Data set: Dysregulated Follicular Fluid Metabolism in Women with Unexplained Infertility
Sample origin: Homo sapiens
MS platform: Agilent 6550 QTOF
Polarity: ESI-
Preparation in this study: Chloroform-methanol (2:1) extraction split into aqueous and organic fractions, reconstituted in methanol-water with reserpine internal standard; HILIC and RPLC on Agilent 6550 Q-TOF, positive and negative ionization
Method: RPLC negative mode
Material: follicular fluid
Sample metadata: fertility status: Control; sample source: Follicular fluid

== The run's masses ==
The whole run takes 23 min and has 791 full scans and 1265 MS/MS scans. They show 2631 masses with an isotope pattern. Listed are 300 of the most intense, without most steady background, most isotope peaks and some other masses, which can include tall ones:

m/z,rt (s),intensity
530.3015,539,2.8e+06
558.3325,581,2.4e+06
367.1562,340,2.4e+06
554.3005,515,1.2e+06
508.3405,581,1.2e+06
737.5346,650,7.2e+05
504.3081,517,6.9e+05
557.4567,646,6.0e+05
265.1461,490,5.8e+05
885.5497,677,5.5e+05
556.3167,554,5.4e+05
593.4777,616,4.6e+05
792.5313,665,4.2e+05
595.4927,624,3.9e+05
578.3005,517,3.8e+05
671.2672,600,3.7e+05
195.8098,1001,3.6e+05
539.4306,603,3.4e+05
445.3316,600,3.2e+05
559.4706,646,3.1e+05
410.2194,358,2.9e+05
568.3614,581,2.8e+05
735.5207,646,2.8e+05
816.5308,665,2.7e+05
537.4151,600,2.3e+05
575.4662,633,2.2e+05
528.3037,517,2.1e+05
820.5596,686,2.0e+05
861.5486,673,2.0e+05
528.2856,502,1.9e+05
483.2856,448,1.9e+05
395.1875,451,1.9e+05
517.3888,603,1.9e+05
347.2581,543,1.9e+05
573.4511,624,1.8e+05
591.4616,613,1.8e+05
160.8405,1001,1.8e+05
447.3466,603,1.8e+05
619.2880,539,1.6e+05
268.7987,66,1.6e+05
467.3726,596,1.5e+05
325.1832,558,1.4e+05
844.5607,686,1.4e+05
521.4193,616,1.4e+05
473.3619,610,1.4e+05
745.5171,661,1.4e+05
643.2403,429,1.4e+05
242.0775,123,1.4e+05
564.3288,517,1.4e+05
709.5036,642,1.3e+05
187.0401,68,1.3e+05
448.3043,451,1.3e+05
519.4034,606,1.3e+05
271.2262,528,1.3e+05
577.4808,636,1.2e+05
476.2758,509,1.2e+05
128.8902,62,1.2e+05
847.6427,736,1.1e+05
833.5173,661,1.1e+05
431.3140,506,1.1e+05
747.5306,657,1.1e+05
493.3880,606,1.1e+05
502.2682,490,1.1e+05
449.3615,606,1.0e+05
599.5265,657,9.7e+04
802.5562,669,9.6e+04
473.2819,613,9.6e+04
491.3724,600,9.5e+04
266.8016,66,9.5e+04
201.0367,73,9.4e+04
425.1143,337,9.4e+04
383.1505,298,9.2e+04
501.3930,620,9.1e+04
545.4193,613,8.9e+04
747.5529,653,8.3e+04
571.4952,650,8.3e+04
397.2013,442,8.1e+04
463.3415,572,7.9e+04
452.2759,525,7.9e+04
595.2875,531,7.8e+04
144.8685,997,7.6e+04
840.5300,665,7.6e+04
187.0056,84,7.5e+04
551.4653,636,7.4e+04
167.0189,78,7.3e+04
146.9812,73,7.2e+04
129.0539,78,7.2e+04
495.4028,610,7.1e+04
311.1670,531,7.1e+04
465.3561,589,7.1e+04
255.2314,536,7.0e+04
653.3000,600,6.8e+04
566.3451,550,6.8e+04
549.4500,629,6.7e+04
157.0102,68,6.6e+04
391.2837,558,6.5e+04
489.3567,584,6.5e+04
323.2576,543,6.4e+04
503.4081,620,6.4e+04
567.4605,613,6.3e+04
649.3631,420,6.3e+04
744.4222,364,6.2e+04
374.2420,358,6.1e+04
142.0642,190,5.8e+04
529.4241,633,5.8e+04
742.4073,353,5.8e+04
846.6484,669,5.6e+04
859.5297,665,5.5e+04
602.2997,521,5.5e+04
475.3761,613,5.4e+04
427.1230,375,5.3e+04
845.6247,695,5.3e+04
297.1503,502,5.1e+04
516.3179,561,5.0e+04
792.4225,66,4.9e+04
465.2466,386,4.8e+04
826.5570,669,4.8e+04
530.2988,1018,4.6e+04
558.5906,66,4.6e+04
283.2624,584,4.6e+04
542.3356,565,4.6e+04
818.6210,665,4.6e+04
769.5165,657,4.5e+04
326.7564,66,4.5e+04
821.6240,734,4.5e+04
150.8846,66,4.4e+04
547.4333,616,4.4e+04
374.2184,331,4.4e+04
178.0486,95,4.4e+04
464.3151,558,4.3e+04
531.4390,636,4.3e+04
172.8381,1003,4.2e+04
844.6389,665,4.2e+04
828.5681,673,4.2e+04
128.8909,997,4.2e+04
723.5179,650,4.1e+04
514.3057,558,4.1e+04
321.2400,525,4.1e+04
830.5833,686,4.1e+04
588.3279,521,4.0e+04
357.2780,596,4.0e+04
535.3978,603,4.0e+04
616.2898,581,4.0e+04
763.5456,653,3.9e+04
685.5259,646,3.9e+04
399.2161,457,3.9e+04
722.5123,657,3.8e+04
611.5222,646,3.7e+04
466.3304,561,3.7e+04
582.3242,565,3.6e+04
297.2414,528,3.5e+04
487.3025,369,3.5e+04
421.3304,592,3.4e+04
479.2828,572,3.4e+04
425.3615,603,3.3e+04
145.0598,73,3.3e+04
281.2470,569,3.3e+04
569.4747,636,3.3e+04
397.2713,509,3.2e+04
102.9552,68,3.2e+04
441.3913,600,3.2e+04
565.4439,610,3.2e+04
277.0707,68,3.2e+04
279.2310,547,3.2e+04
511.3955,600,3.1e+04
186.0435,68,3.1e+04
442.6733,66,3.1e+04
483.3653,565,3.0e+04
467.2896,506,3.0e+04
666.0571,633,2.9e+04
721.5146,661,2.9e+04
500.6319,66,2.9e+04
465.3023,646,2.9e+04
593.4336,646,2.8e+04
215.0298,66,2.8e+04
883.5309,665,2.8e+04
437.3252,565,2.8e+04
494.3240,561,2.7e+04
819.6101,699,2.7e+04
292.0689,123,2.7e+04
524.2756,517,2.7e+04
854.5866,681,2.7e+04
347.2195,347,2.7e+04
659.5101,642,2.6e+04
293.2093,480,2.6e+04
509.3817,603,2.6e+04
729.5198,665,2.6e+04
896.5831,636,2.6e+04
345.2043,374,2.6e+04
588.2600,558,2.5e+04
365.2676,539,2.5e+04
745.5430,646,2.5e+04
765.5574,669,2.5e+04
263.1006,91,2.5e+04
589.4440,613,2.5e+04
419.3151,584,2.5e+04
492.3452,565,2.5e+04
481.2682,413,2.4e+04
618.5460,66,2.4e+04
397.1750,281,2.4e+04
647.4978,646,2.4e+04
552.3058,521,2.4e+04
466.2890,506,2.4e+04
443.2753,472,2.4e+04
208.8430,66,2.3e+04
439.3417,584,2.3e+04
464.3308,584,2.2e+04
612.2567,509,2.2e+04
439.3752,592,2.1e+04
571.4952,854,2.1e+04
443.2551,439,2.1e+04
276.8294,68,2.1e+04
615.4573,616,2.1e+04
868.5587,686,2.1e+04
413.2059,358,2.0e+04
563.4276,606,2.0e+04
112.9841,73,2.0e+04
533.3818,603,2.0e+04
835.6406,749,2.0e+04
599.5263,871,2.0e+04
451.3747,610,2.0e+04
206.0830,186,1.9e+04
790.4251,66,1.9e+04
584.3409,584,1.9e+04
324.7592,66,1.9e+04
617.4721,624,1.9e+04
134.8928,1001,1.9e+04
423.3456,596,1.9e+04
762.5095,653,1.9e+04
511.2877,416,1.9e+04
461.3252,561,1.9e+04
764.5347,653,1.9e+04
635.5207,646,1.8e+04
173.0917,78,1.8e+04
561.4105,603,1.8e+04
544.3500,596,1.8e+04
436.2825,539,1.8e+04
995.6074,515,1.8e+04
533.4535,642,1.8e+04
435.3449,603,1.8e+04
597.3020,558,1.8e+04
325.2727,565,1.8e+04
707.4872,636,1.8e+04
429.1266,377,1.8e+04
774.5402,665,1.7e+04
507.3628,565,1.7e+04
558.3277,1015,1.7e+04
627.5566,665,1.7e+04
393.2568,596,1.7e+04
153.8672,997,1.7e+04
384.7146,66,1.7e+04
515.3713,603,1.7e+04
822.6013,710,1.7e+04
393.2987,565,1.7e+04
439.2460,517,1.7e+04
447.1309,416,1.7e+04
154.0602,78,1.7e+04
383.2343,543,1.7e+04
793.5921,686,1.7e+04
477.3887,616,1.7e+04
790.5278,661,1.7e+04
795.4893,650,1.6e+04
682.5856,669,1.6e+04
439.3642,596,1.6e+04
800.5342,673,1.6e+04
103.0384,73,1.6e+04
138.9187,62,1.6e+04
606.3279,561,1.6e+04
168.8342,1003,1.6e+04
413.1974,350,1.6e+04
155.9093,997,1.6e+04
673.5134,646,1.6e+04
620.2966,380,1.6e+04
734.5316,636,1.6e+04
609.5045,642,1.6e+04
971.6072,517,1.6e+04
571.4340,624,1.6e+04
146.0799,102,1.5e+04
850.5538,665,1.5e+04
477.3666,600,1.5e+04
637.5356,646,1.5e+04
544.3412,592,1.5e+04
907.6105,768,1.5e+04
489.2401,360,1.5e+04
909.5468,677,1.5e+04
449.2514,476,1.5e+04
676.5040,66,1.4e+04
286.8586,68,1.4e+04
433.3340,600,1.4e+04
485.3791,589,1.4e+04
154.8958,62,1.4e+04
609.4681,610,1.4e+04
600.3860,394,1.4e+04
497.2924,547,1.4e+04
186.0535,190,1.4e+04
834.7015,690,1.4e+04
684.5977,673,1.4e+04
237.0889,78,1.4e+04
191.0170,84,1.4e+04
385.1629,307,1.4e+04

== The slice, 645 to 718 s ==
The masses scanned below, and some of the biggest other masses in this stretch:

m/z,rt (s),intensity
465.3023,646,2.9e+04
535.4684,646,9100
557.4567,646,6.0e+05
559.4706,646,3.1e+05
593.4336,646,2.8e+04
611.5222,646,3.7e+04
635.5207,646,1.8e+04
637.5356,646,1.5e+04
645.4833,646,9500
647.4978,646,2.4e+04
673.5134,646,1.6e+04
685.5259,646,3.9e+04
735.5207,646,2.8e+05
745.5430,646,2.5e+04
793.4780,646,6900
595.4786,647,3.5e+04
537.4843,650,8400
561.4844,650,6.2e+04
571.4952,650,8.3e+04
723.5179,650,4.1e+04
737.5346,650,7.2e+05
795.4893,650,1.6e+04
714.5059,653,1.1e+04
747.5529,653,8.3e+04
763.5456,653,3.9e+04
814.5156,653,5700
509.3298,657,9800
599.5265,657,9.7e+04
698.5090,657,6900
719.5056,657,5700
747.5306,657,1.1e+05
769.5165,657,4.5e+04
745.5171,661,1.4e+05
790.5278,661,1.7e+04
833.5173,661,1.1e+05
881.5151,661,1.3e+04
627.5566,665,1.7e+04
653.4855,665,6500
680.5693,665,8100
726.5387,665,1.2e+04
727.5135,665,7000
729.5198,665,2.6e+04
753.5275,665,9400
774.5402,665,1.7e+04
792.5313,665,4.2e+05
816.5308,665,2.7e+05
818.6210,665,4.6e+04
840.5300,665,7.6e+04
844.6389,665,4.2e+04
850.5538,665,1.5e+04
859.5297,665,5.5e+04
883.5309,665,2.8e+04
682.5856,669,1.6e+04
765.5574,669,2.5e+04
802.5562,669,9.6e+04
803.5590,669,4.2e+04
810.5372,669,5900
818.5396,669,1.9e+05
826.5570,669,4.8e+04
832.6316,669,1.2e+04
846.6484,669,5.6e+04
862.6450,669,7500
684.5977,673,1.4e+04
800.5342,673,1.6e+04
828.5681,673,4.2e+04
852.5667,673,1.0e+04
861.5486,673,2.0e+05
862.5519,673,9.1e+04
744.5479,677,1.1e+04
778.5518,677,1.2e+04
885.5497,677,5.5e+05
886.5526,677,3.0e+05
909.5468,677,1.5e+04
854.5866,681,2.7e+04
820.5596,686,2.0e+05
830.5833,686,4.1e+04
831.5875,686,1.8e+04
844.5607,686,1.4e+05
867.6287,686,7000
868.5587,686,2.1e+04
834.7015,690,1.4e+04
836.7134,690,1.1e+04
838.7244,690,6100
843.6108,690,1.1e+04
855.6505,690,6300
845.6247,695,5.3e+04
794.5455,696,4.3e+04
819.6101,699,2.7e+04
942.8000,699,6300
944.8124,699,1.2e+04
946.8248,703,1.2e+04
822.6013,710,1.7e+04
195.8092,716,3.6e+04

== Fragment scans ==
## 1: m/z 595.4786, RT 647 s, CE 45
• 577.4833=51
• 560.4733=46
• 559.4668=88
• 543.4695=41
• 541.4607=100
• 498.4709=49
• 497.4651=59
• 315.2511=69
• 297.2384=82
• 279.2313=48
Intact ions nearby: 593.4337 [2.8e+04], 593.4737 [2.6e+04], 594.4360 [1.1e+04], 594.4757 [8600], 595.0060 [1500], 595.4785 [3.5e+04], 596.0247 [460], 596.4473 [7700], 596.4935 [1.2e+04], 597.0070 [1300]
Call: Possibly a dimer of the ion at 297.2384. No confident formula. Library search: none.

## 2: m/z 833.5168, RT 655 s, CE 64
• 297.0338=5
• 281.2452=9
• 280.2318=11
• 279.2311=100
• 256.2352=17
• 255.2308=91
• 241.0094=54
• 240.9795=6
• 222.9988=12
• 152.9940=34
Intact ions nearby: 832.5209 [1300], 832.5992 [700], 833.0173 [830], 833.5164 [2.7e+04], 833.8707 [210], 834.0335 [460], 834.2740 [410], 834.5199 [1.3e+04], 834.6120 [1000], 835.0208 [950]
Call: Lipid: PI 16:0_18:2 (C43H79O13P, [M-H]-).
Peak assignments:
  m/z 281.2452 C18H33O2-
  m/z 279.2311 C18H31O2-
  m/z 255.2308 C16H31O2-
  m/z 241.0094 C6H10O8P-
  m/z 222.9988 C6H8O7P-
  m/z 152.9940 C3H6O5P-

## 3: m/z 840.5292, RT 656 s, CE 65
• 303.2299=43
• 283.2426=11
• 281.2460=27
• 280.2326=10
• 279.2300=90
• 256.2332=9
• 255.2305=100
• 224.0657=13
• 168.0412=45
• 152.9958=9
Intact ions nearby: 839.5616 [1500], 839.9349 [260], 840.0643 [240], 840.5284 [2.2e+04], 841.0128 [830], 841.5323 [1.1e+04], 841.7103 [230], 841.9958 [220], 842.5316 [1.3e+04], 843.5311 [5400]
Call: Tentative composition C45H79NO11P-.
Peak assignments:
  m/z 303.2299 C20H31O2-
  m/z 281.2460 C18H33O2-
  m/z 279.2300 C18H31O2-
  m/z 255.2305 C16H31O2-
  m/z 168.0412 C4H11NO4P-

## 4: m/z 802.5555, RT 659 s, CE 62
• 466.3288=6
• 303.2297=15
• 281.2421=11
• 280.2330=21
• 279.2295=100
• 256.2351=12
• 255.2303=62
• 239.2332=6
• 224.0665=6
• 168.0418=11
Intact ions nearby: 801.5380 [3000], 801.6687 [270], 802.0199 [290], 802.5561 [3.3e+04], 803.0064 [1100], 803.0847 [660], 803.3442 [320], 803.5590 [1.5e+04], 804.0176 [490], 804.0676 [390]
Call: Lipid PC 34:2 (C42H80NO8P, [M+HCOO]-); chains and positions are not fixed.
Peak assignments:
  m/z 466.3288 C23H49NO6P-
  m/z 303.2297 C20H31O2-
  m/z 279.2295 C18H31O2-
  m/z 255.2303 C16H31O2-
  m/z 224.0665 C7H15NO5P-
  m/z 168.0418 C4H11NO4P-

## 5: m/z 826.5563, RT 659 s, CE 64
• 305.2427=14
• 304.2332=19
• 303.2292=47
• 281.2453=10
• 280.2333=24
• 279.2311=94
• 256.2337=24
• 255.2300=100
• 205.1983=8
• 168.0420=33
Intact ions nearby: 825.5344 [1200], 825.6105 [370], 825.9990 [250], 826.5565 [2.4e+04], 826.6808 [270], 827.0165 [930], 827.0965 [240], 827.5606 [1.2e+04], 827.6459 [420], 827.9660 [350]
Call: Probably PC 36:4, C44H80NO8P, as [M+HCOO]-.
Peak assignments:
  m/z 303.2292 C20H31O2-
  m/z 281.2453 C18H33O2-
  m/z 279.2311 C18H31O2-
  m/z 255.2300 C16H31O2-
  m/z 168.0420 C4H11NO4P-

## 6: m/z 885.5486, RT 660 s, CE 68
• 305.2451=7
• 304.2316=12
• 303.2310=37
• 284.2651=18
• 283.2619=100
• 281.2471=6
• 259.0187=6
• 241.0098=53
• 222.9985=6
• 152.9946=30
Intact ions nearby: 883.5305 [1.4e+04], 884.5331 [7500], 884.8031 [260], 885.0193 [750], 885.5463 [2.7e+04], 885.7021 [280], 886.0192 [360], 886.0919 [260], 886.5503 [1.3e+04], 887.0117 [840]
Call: phosphatidylinositol; PI 18:0_20:4; C47H83O13P; [M-H]-. Chain lengths come from the fragments; sn-positions and double-bond positions are open.
Peak assignments:
  m/z 305.2451 C20H33O2-
  m/z 303.2310 C20H31O2-
  m/z 283.2619 C18H35O2-
  m/z 281.2471 C18H33O2-
  m/z 241.0098 C6H10O8P-
  m/z 222.9985 C6H8O7P-
  m/z 152.9946 C3H6O5P-

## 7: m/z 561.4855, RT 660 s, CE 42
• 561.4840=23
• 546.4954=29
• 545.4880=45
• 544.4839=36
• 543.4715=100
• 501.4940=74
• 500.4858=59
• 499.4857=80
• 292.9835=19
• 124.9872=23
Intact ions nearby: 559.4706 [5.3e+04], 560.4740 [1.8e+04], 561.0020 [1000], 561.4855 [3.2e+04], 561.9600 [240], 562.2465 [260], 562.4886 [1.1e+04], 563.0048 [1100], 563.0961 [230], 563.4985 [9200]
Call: Tentative composition C36H65O4-. Some main peaks are unassigned, so the spectrum may be mixed.

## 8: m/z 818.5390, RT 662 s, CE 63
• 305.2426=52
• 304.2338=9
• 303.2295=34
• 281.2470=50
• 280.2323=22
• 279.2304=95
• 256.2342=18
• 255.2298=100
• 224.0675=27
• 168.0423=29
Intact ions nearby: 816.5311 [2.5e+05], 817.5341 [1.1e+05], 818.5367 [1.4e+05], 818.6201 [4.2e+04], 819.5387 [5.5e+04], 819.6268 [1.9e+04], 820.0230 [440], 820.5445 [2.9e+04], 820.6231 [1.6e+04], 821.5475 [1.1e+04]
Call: Tentative composition C44H82ClNO8P-.
Peak assignments:
  m/z 303.2295 C20H31O2-
  m/z 281.2470 C18H33O2-
  m/z 279.2304 C18H31O2-
  m/z 255.2298 C16H31O2-

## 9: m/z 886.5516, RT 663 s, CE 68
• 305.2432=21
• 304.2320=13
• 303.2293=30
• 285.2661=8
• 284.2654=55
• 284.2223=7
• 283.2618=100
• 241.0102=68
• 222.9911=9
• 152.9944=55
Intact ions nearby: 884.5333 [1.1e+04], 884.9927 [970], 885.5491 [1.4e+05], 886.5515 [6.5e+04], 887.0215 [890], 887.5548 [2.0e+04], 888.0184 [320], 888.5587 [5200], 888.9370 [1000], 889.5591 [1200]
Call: Probably PI 38:4, C47H83O13P, as [M-H]-. The selected precursor is its M+1 isotope peak.

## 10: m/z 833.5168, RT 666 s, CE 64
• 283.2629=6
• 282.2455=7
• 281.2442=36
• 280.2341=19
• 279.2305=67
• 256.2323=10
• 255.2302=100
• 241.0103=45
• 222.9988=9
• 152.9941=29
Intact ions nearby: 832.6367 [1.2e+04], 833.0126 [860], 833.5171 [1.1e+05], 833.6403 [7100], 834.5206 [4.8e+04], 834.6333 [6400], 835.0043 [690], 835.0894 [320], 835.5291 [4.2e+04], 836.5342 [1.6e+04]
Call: Lipid: PI 16:0_18:2 (C43H79O13P, [M-H]-).
Peak assignments:
  m/z 283.2629 C18H35O2-
  m/z 279.2305 C18H31O2-
  m/z 255.2302 C16H31O2-
  m/z 241.0103 C6H10O8P-
  m/z 222.9988 C6H8O7P-
  m/z 152.9941 C3H6O5P-

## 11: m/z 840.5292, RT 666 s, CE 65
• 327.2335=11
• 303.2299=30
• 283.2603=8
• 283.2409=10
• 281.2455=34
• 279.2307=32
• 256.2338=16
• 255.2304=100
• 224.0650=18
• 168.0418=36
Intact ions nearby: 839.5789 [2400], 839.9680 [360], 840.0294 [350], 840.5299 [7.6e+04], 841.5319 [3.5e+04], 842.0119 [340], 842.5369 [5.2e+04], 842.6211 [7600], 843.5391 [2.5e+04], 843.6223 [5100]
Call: Tentative composition C45H79NO11P-.
Peak assignments:
  m/z 303.2299 C20H31O2-
  m/z 283.2603 C18H35O2-
  m/z 283.2409 C21H31-
  m/z 281.2455 C18H33O2-
  m/z 279.2307 C18H31O2-
  m/z 255.2304 C16H31O2-
  m/z 168.0418 C4H11NO4P-

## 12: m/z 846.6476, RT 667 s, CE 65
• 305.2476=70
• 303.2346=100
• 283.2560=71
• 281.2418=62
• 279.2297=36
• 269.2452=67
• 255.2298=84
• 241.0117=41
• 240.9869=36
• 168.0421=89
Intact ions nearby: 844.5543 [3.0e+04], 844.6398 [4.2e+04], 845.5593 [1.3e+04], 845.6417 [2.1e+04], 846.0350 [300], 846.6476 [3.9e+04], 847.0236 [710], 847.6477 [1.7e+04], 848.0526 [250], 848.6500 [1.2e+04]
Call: No confident formula. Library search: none.

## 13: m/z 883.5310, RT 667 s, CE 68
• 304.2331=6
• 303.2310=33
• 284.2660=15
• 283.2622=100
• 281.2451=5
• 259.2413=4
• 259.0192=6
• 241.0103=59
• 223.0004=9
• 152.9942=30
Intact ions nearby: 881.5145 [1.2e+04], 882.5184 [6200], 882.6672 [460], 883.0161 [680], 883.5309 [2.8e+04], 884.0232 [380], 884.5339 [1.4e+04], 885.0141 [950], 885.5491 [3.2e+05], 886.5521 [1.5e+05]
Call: The fragments point to phosphatidylinositol: PI 18:1_20:4, C47H81O13P, [M-H]-.
Peak assignments:
  m/z 303.2310 C20H31O2-
  m/z 283.2622 C18H35O2-
  m/z 281.2451 C18H33O2-
  m/z 259.2413 C19H31-
  m/z 259.0192 C6H12O9P-
  m/z 241.0103 C6H10O8P-
  m/z 223.0004 C6H8O7P-
  m/z 152.9942 C3H6O5P-

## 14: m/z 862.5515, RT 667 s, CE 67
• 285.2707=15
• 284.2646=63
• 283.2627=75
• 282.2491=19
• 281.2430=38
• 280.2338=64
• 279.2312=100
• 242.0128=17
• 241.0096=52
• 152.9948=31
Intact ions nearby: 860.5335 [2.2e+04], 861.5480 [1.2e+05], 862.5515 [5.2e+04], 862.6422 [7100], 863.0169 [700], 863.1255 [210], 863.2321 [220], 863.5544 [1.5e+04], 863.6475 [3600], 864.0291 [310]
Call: Tentatively the lipid PE 42:7 (C47H80NO8P, [M+HCOO]-).
Peak assignments:
  m/z 283.2627 C18H35O2-
  m/z 279.2312 C18H31O2-
  m/z 241.0096 C6H10O8P-
  m/z 152.9948 C3H6O5P-

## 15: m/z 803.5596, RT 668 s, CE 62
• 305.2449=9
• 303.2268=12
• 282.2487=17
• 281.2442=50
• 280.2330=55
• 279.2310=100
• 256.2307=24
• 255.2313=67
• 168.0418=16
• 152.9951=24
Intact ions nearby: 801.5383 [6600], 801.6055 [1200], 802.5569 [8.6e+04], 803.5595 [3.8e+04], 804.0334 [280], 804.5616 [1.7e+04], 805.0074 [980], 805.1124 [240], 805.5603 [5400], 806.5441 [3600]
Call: Probably PC 34:2, C42H80NO8P, as [M+HCOO]-. The selected precursor is its M+1 isotope peak.

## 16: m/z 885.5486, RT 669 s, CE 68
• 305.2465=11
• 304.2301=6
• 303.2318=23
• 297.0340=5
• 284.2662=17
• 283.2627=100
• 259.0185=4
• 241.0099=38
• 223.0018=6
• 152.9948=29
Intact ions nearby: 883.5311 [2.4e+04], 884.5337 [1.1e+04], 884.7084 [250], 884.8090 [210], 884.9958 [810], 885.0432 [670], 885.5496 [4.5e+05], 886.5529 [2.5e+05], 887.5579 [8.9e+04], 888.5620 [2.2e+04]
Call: PI 18:0_20:4, C47H83O13P, [M-H]-; phosphatidylinositol by its class-specific fragments. Double-bond positions are not determined.
Peak assignments:
  m/z 305.2465 C20H33O2-
  m/z 303.2318 C20H31O2-
  m/z 297.0340 C9H14O9P-
  m/z 283.2627 C18H35O2-
  m/z 241.0099 C6H10O8P-
  m/z 152.9948 C3H6O5P-

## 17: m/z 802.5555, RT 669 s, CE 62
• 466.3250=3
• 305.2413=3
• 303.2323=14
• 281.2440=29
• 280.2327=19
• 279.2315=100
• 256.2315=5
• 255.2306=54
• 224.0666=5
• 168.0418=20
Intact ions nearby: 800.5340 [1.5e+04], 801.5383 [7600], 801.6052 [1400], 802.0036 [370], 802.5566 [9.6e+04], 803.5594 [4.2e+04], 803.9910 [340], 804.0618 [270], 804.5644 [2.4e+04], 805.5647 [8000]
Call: Lipid PC 34:2 (C42H80NO8P, [M+HCOO]-); chains and positions are not fixed.
Peak assignments:
  m/z 303.2323 C20H31O2-
  m/z 279.2315 C18H31O2-
  m/z 255.2306 C16H31O2-
  m/z 224.0666 C7H15NO5P-
  m/z 168.0418 C4H11NO4P-

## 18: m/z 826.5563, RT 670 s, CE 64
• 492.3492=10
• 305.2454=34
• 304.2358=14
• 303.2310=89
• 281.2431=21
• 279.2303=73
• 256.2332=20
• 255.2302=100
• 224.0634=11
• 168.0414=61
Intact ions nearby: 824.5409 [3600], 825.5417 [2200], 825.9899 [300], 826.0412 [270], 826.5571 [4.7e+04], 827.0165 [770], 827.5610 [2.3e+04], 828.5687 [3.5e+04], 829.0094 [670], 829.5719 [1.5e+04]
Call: Probably PC 36:4, C44H80NO8P, as [M+HCOO]-.
Peak assignments:
  m/z 305.2454 C20H33O2-
  m/z 303.2310 C20H31O2-
  m/z 279.2303 C18H31O2-
  m/z 255.2302 C16H31O2-
  m/z 168.0414 C4H11NO4P-

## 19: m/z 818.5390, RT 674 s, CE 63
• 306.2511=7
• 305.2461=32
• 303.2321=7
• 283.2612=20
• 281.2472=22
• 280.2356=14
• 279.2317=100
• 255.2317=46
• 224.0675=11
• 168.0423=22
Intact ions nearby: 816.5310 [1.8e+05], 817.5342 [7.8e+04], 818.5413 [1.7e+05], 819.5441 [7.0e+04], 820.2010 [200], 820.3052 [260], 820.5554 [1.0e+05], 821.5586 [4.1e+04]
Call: Tentative composition C44H82ClNO8P-.
Peak assignments:
  m/z 305.2461 C20H33O2-
  m/z 303.2321 C20H31O2-
  m/z 283.2612 C18H35O2-
  m/z 281.2472 C18H33O2-
  m/z 279.2317 C18H31O2-
  m/z 255.2317 C16H31O2-

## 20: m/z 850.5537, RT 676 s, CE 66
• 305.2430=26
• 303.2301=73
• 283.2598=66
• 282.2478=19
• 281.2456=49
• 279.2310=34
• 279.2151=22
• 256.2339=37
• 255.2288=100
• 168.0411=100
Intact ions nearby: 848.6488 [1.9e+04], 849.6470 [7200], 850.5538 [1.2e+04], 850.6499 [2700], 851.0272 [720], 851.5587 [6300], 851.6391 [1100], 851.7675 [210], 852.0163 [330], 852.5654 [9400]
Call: C47H81NO10P-; most likely C46H80NO8P as [M+HCOO]-. No structure assigned. Likely class: Glycerophospholipids.
Peak assignments:
  m/z 303.2301 C20H31O2-
  m/z 281.2456 C18H33O2-
  m/z 279.2310 C18H31O2-
  m/z 279.2151 C14H31O5-
  m/z 168.0411 C4H11NO4P-

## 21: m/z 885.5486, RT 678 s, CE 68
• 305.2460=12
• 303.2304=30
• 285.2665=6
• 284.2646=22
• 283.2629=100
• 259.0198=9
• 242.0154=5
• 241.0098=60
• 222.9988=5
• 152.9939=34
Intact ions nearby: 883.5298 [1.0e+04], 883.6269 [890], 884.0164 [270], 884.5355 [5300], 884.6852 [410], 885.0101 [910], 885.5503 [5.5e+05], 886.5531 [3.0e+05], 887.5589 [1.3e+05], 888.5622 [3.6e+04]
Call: [M-H]- of PI 18:0_20:4, C47H83O13P (rule-based lipid annotation).
Peak assignments:
  m/z 305.2460 C20H33O2-
  m/z 303.2304 C20H31O2-
  m/z 283.2629 C18H35O2-
  m/z 259.0198 C6H12O9P-
  m/z 241.0098 C6H10O8P-
  m/z 222.9988 C6H8O7P-
  m/z 152.9939 C3H6O5P-

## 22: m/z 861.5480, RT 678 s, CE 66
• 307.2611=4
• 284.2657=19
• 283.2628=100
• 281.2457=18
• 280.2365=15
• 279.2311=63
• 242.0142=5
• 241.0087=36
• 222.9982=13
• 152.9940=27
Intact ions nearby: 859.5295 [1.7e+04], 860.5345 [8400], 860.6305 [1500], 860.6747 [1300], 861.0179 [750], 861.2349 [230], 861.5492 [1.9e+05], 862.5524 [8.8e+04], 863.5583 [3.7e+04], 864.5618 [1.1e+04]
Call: Level 3: PI 18:0_18:2 | C45H83O13P | [M-H]-.
Peak assignments:
  m/z 307.2611 C20H35O2-
  m/z 283.2628 C18H35O2-
  m/z 281.2457 C18H33O2-
  m/z 279.2311 C18H31O2-
  m/z 241.0087 C6H10O8P-
  m/z 222.9982 C6H8O7P-
  m/z 152.9940 C3H6O5P-

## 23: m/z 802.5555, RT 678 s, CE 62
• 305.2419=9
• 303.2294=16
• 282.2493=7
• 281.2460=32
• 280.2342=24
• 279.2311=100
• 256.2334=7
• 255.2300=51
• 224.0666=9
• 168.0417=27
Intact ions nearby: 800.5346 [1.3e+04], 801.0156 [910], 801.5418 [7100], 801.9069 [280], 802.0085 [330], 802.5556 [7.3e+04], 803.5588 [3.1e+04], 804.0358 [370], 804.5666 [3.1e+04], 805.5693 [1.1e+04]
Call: Lipid PC 34:2 (C42H80NO8P, [M+HCOO]-); chains and positions are not fixed.
Peak assignments:
  m/z 303.2294 C20H31O2-
  m/z 281.2460 C18H33O2-
  m/z 279.2311 C18H31O2-
  m/z 255.2300 C16H31O2-
  m/z 224.0666 C7H15NO5P-
  m/z 168.0417 C4H11NO4P-

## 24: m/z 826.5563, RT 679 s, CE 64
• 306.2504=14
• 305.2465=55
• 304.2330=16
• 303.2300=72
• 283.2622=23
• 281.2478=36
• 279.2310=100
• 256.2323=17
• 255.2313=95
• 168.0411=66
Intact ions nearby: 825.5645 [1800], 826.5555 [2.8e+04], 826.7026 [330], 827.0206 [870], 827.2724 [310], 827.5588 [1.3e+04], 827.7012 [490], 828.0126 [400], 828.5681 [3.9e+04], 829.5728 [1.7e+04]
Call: Composition C45H81NO10P-; not identified further.
Peak assignments:
  m/z 305.2465 C20H33O2-
  m/z 303.2300 C20H31O2-
  m/z 283.2622 C18H35O2-
  m/z 281.2478 C18H33O2-
  m/z 279.2310 C18H31O2-
  m/z 255.2313 C16H31O2-
  m/z 168.0411 C4H11NO4P-

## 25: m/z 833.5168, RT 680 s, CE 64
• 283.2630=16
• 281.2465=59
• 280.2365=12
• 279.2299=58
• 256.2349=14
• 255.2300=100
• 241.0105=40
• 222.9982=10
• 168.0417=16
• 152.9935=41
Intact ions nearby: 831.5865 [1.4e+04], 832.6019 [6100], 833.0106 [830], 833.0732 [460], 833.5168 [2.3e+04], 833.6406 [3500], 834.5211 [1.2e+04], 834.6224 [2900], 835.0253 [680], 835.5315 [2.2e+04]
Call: PI 16:0_18:2, C43H79O13P, [M-H]-; phosphatidylinositol by its class-specific fragments. Double-bond positions are not determined.
Peak assignments:
  m/z 283.2630 C18H35O2-
  m/z 281.2465 C18H33O2-
  m/z 279.2299 C18H31O2-
  m/z 255.2300 C16H31O2-
  m/z 241.0105 C6H10O8P-
  m/z 222.9982 C6H8O7P-
  m/z 168.0417 C8H8O4-•

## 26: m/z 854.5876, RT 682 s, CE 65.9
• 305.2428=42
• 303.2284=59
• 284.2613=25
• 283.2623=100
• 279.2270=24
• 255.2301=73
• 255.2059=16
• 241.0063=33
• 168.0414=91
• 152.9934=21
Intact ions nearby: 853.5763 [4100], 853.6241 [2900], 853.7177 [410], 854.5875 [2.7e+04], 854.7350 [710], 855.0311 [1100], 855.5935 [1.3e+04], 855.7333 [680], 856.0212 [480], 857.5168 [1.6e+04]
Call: Tentatively the lipid PC 38:4 (C46H84NO8P, [M+HCOO]-).
Peak assignments:
  m/z 283.2623 C18H35O2-
  m/z 255.2301 C16H31O2-
  m/z 168.0414 C4H11NO4P-

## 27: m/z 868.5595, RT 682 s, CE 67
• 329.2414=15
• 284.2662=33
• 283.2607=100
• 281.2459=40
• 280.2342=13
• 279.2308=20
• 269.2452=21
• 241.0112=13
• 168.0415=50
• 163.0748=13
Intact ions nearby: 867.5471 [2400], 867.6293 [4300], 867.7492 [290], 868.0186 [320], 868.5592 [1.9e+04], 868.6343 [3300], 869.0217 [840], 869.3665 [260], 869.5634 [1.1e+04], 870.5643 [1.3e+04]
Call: Tentative composition C45H84NNaO11P-. Another ion of the same compound would help confirm this.
Peak assignments:
  m/z 283.2607 C18H35O2-
  m/z 281.2459 C18H33O2-
  m/z 279.2308 C18H31O2-
  m/z 269.2452 C17H33O2-
  m/z 163.0748 C10H11O2-

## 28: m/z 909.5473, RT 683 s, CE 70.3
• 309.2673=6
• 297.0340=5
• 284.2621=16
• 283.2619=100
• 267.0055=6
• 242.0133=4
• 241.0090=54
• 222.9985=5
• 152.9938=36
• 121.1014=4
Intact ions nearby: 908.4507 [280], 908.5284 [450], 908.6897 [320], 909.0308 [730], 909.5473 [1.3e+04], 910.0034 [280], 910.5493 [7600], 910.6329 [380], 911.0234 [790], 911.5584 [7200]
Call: Fragments are those of a phosphatidylinositol. Mass fits PI 40:6, C49H83O13P, as [M-H]-.
Peak assignments:
  m/z 297.0340 C9H14O9P-
  m/z 283.2619 C18H35O2-
  m/z 241.0090 C6H10O8P-
  m/z 222.9985 C6H8O7P-
  m/z 152.9938 C3H6O5P-
  m/z 121.1014 C9H13-

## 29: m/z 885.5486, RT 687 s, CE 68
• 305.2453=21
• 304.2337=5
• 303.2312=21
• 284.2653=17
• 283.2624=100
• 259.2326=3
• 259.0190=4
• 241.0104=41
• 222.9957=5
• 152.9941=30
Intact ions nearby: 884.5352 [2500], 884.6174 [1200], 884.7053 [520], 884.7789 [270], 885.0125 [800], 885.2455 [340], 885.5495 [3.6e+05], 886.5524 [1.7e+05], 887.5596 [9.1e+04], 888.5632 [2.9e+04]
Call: Lipid: PI 18:0_20:4 (C47H83O13P, [M-H]-).
Peak assignments:
  m/z 305.2453 C20H33O2-
  m/z 303.2312 C20H31O2-
  m/z 283.2624 C18H35O2-
  m/z 259.0190 C6H12O9P-
  m/z 241.0104 C6H10O8P-
  m/z 152.9941 C3H6O5P-

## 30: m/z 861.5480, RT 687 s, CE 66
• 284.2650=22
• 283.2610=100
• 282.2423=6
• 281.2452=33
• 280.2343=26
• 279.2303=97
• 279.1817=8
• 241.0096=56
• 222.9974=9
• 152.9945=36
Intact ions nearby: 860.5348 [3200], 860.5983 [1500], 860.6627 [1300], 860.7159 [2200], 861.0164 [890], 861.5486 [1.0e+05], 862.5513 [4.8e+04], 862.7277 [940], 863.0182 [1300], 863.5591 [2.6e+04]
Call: Level 3: PI 36:2 | C45H83O13P | [M-H]-.
Peak assignments:
  m/z 283.2610 C18H35O2-
  m/z 281.2452 C18H33O2-
  m/z 279.2303 C18H31O2-
  m/z 241.0096 C6H10O8P-
  m/z 152.9945 C3H6O5P-

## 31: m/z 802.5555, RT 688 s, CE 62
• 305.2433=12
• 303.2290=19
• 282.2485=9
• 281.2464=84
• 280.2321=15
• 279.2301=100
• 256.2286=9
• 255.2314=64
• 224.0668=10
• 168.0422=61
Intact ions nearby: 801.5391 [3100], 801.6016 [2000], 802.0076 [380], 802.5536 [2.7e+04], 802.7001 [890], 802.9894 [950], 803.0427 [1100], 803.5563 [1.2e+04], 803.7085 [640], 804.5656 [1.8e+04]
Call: Lipid PC 34:2 (C42H80NO8P, [M+HCOO]-); chains and positions are not fixed.
Peak assignments:
  m/z 303.2290 C20H31O2-
  m/z 281.2464 C18H33O2-
  m/z 279.2301 C18H31O2-
  m/z 255.2314 C16H31O2-
  m/z 224.0668 C7H15NO5P-
  m/z 168.0422 C4H11NO4P-

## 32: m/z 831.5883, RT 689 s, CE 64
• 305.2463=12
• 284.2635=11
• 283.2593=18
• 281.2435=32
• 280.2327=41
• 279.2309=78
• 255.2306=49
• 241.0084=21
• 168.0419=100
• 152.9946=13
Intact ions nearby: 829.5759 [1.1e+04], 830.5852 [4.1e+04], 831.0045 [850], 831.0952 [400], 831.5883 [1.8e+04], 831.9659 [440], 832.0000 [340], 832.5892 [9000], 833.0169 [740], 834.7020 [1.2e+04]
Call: Probably PC 36:2, C44H84NO8P, as [M+HCOO]-. The selected precursor is its M+1 isotope peak.

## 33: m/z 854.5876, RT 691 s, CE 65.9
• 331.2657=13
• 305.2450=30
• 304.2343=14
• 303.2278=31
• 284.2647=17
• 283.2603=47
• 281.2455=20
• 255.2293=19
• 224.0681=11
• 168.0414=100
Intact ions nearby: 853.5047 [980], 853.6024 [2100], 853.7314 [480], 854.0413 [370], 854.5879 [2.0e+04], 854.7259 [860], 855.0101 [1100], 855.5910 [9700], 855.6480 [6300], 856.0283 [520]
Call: Tentative composition C47H85NO10P-. Likely class: Glycerophospholipids.
Peak assignments:
  m/z 305.2450 C20H33O2-
  m/z 283.2603 C18H35O2-
  m/z 281.2455 C18H33O2-
  m/z 224.0681 C7H15NO5P-
  m/z 168.0414 C4H11NO4P-

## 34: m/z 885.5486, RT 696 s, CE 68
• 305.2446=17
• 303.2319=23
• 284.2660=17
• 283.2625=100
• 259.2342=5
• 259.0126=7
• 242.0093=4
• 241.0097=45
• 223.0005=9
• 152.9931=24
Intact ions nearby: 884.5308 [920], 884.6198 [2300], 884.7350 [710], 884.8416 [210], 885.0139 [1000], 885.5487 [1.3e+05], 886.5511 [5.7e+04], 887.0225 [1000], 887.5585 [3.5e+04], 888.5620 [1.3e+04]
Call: PI 18:0_20:4, C47H83O13P, [M-H]-; phosphatidylinositol by its class-specific fragments.
Peak assignments:
  m/z 305.2446 C20H33O2-
  m/z 303.2319 C20H31O2-
  m/z 283.2625 C18H35O2-
  m/z 241.0097 C6H10O8P-
  m/z 223.0005 C6H8O7P-

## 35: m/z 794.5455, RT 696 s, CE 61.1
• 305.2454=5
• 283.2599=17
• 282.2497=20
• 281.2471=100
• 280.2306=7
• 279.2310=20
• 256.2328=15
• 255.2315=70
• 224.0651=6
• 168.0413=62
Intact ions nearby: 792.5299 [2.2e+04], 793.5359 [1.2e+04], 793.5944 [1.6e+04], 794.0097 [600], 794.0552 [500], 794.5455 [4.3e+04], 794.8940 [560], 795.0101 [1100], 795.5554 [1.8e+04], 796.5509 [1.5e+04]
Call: Tentatively the lipid PC 34:1 (C42H82NO8P, [M+Cl]-).
Peak assignments:
  m/z 305.2454 C20H33O2-
  m/z 281.2471 C18H33O2-
  m/z 279.2310 C18H31O2-
  m/z 255.2315 C16H31O2-

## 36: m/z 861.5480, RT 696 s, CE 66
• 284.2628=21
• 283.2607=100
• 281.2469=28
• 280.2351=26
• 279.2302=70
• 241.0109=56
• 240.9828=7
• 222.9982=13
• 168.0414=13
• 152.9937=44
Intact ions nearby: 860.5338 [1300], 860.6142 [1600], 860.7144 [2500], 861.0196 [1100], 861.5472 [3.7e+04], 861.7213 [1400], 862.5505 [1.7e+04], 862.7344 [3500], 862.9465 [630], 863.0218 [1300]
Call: Level 3: PI 36:2 | C45H83O13P | [M-H]-. Only the total of carbons and double bonds is known.
Peak assignments:
  m/z 283.2607 C18H35O2-
  m/z 281.2469 C18H33O2-
  m/z 279.2302 C18H31O2-
  m/z 222.9982 C6H8O7P-
  m/z 168.0414 C8H8O4-•
  m/z 152.9937 C3H6O5P-

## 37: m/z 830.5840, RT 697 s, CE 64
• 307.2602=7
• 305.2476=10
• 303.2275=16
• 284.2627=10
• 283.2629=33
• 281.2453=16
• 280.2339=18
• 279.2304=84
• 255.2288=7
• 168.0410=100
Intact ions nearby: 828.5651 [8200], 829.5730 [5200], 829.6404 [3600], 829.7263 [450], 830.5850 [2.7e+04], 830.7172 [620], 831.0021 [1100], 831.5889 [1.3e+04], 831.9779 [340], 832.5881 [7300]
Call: Probably PC 36:2, C44H84NO8P, as [M+HCOO]-.
Peak assignments:
  m/z 307.2602 C20H35O2-
  m/z 305.2476 C20H33O2-
  m/z 283.2629 C18H35O2-
  m/z 281.2453 C18H33O2-
  m/z 279.2304 C18H31O2-
  m/z 168.0410 C4H11NO4P-

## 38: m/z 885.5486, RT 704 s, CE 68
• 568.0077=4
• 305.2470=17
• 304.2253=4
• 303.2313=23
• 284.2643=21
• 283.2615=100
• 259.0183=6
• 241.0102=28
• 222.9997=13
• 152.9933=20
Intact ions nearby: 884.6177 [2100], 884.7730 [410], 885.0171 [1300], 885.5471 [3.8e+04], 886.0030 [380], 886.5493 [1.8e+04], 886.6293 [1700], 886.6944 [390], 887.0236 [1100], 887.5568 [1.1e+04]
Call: PI 18:0_20:4, C47H83O13P, [M-H]-; phosphatidylinositol by its class-specific fragments.
Peak assignments:
  m/z 305.2470 C20H33O2-
  m/z 303.2313 C20H31O2-
  m/z 283.2615 C18H35O2-
  m/z 241.0102 C6H10O8P-
  m/z 222.9997 C6H8O7P-

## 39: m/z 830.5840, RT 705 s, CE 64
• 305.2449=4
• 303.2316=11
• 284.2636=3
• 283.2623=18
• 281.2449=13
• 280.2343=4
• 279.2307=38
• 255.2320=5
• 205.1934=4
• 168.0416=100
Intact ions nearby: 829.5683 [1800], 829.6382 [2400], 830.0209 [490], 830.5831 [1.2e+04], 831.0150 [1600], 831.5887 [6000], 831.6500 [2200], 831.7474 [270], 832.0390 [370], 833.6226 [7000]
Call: Probably PC 36:2, C44H84NO8P, as [M+HCOO]-.
Peak assignments:
  m/z 305.2449 C20H33O2-
  m/z 303.2316 C20H31O2-
  m/z 283.2623 C18H35O2-
  m/z 281.2449 C18H33O2-
  m/z 279.2307 C18H31O2-
  m/z 255.2320 C16H31O2-
  m/z 168.0416 C4H11NO4P-

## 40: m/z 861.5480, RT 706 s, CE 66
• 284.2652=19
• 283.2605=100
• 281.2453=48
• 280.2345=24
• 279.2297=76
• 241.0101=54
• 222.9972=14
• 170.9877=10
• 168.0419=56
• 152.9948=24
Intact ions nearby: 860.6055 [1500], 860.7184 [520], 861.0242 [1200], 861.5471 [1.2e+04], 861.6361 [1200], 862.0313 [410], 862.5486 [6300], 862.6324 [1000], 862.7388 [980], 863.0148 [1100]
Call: Fragments are those of a phosphatidylinositol. Mass fits PI 36:2, C45H83O13P, as [M-H]-.
Peak assignments:
  m/z 283.2605 C18H35O2-
  m/z 281.2453 C18H33O2-
  m/z 279.2297 C18H31O2-
  m/z 241.0101 C6H10O8P-
  m/z 168.0419 C8H8O4-•
  m/z 152.9948 C3H6O5P-

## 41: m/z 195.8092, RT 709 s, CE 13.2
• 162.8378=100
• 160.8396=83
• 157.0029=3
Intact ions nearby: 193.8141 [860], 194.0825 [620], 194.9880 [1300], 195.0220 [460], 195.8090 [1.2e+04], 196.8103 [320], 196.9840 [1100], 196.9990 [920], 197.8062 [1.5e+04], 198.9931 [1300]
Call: Likely inorganic or metal-containing ion.

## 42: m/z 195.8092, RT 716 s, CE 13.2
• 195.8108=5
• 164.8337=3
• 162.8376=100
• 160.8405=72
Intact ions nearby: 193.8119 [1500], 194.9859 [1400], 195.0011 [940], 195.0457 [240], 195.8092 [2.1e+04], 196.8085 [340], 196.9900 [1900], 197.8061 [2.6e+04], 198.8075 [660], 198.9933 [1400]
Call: Likely inorganic or metal-containing ion.

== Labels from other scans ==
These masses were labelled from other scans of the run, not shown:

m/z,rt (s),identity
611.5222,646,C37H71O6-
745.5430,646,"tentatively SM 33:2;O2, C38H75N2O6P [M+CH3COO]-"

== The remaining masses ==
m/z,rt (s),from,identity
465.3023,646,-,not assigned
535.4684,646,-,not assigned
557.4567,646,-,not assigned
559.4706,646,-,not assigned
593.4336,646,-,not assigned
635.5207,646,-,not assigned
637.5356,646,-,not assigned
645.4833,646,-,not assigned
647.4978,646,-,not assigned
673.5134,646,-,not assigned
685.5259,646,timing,probably [M-H]- of the molecule that gives 745.5430 (tentatively SM 33:2;O2)
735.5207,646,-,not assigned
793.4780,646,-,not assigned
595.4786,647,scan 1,not assigned
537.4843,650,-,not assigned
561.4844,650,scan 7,tentatively C36H65O4- (the spectrum may be mixed)
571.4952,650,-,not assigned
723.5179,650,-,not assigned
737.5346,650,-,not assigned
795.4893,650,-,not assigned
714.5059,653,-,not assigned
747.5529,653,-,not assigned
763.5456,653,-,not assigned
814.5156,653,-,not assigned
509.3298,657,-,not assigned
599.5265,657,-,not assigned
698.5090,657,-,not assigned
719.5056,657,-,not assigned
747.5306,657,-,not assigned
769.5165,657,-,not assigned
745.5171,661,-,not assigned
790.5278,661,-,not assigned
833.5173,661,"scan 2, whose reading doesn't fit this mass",not assigned
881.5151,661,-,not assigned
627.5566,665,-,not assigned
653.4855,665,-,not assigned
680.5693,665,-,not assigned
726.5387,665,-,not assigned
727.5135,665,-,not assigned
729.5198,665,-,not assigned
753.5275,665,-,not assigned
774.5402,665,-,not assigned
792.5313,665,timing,probably [M+Cl]- of the molecule that gives 802.5562 (PC 34:2)
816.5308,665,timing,probably [M+Cl]- of the molecule that gives 826.5570 (likely PC 36:4)
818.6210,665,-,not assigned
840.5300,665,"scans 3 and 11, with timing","tentatively C45H79NO11P-, though it may just be [M+Cl]- of the molecule that gives 850.5538 (C46H80NO8P)"
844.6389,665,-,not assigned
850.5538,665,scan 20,probably C46H80NO8P [M+HCOO]-
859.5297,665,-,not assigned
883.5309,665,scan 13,"PI 18:1_20:4, C47H81O13P [M-H]-"
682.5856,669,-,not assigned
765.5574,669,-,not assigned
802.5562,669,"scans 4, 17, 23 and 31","PC 34:2, C42H80NO8P [M+HCOO]-"
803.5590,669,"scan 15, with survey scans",probably an isotope peak of 802.5562
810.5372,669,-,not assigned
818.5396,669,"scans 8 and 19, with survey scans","probably an isotope peak of 816.5308, and not the ion that its scan alone suggests"
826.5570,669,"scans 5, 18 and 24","likely PC 36:4, C44H80NO8P [M+HCOO]-"
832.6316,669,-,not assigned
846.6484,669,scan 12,not assigned
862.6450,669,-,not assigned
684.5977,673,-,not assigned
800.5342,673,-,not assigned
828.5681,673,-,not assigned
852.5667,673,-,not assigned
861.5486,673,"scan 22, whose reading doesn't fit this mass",not assigned
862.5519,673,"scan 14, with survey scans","probably an isotope peak of 861.5486, and not the ion that its scan alone suggests"
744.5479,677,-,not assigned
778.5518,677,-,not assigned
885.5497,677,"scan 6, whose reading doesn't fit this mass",not assigned
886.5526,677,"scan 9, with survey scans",probably an isotope peak of 885.5497
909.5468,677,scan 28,"PI 40:6, C49H83O13P [M-H]-"
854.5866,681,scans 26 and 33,"tentatively PC 38:4, C46H84NO8P [M+HCOO]-"
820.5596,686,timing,probably [M+Cl]- of the molecule that gives 830.5833 (likely PC 36:2)
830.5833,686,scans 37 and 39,"likely PC 36:2, C44H84NO8P [M+HCOO]-"
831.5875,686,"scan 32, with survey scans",probably an isotope peak of 830.5833
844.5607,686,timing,probably [M+Cl]- of the molecule that gives 854.5866 (tentatively PC 38:4)
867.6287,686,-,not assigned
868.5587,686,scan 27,tentatively C45H84NNaO11P-
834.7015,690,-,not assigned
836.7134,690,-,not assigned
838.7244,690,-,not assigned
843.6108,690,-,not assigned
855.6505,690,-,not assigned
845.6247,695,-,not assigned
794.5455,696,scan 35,"tentatively PC 34:1, C42H82NO8P [M+Cl]-"
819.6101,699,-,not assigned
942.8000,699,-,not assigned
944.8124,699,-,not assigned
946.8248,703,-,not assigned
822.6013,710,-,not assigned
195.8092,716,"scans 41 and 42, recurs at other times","probably an inorganic or metal-containing ion (perhaps background, or a peak's tail)"

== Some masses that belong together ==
- At 646 s, 2 masses probably come from one molecule, tentatively SM 33:2;O2 (C38H75N2O6P): 745.5430 [M+CH3COO]- and 685.5259 [M-H]-.
- At 669 s, 2 masses probably come from one molecule, PC 34:2 (C42H80NO8P): 802.5562 [M+HCOO]- and 792.5313 [M+Cl]-.
- At 669 s, 2 masses probably come from one molecule, likely PC 36:4 (C44H80NO8P): 826.5570 [M+HCOO]- and 816.5308 [M+Cl]-.
- At 681 s, 2 masses probably come from one molecule, tentatively PC 38:4 (C46H84NO8P): 854.5866 [M+HCOO]- and 844.5607 [M+Cl]-.
- At 686 s, 2 masses probably come from one molecule, likely PC 36:2 (C44H84NO8P): 830.5833 [M+HCOO]- and 820.5596 [M+Cl]-.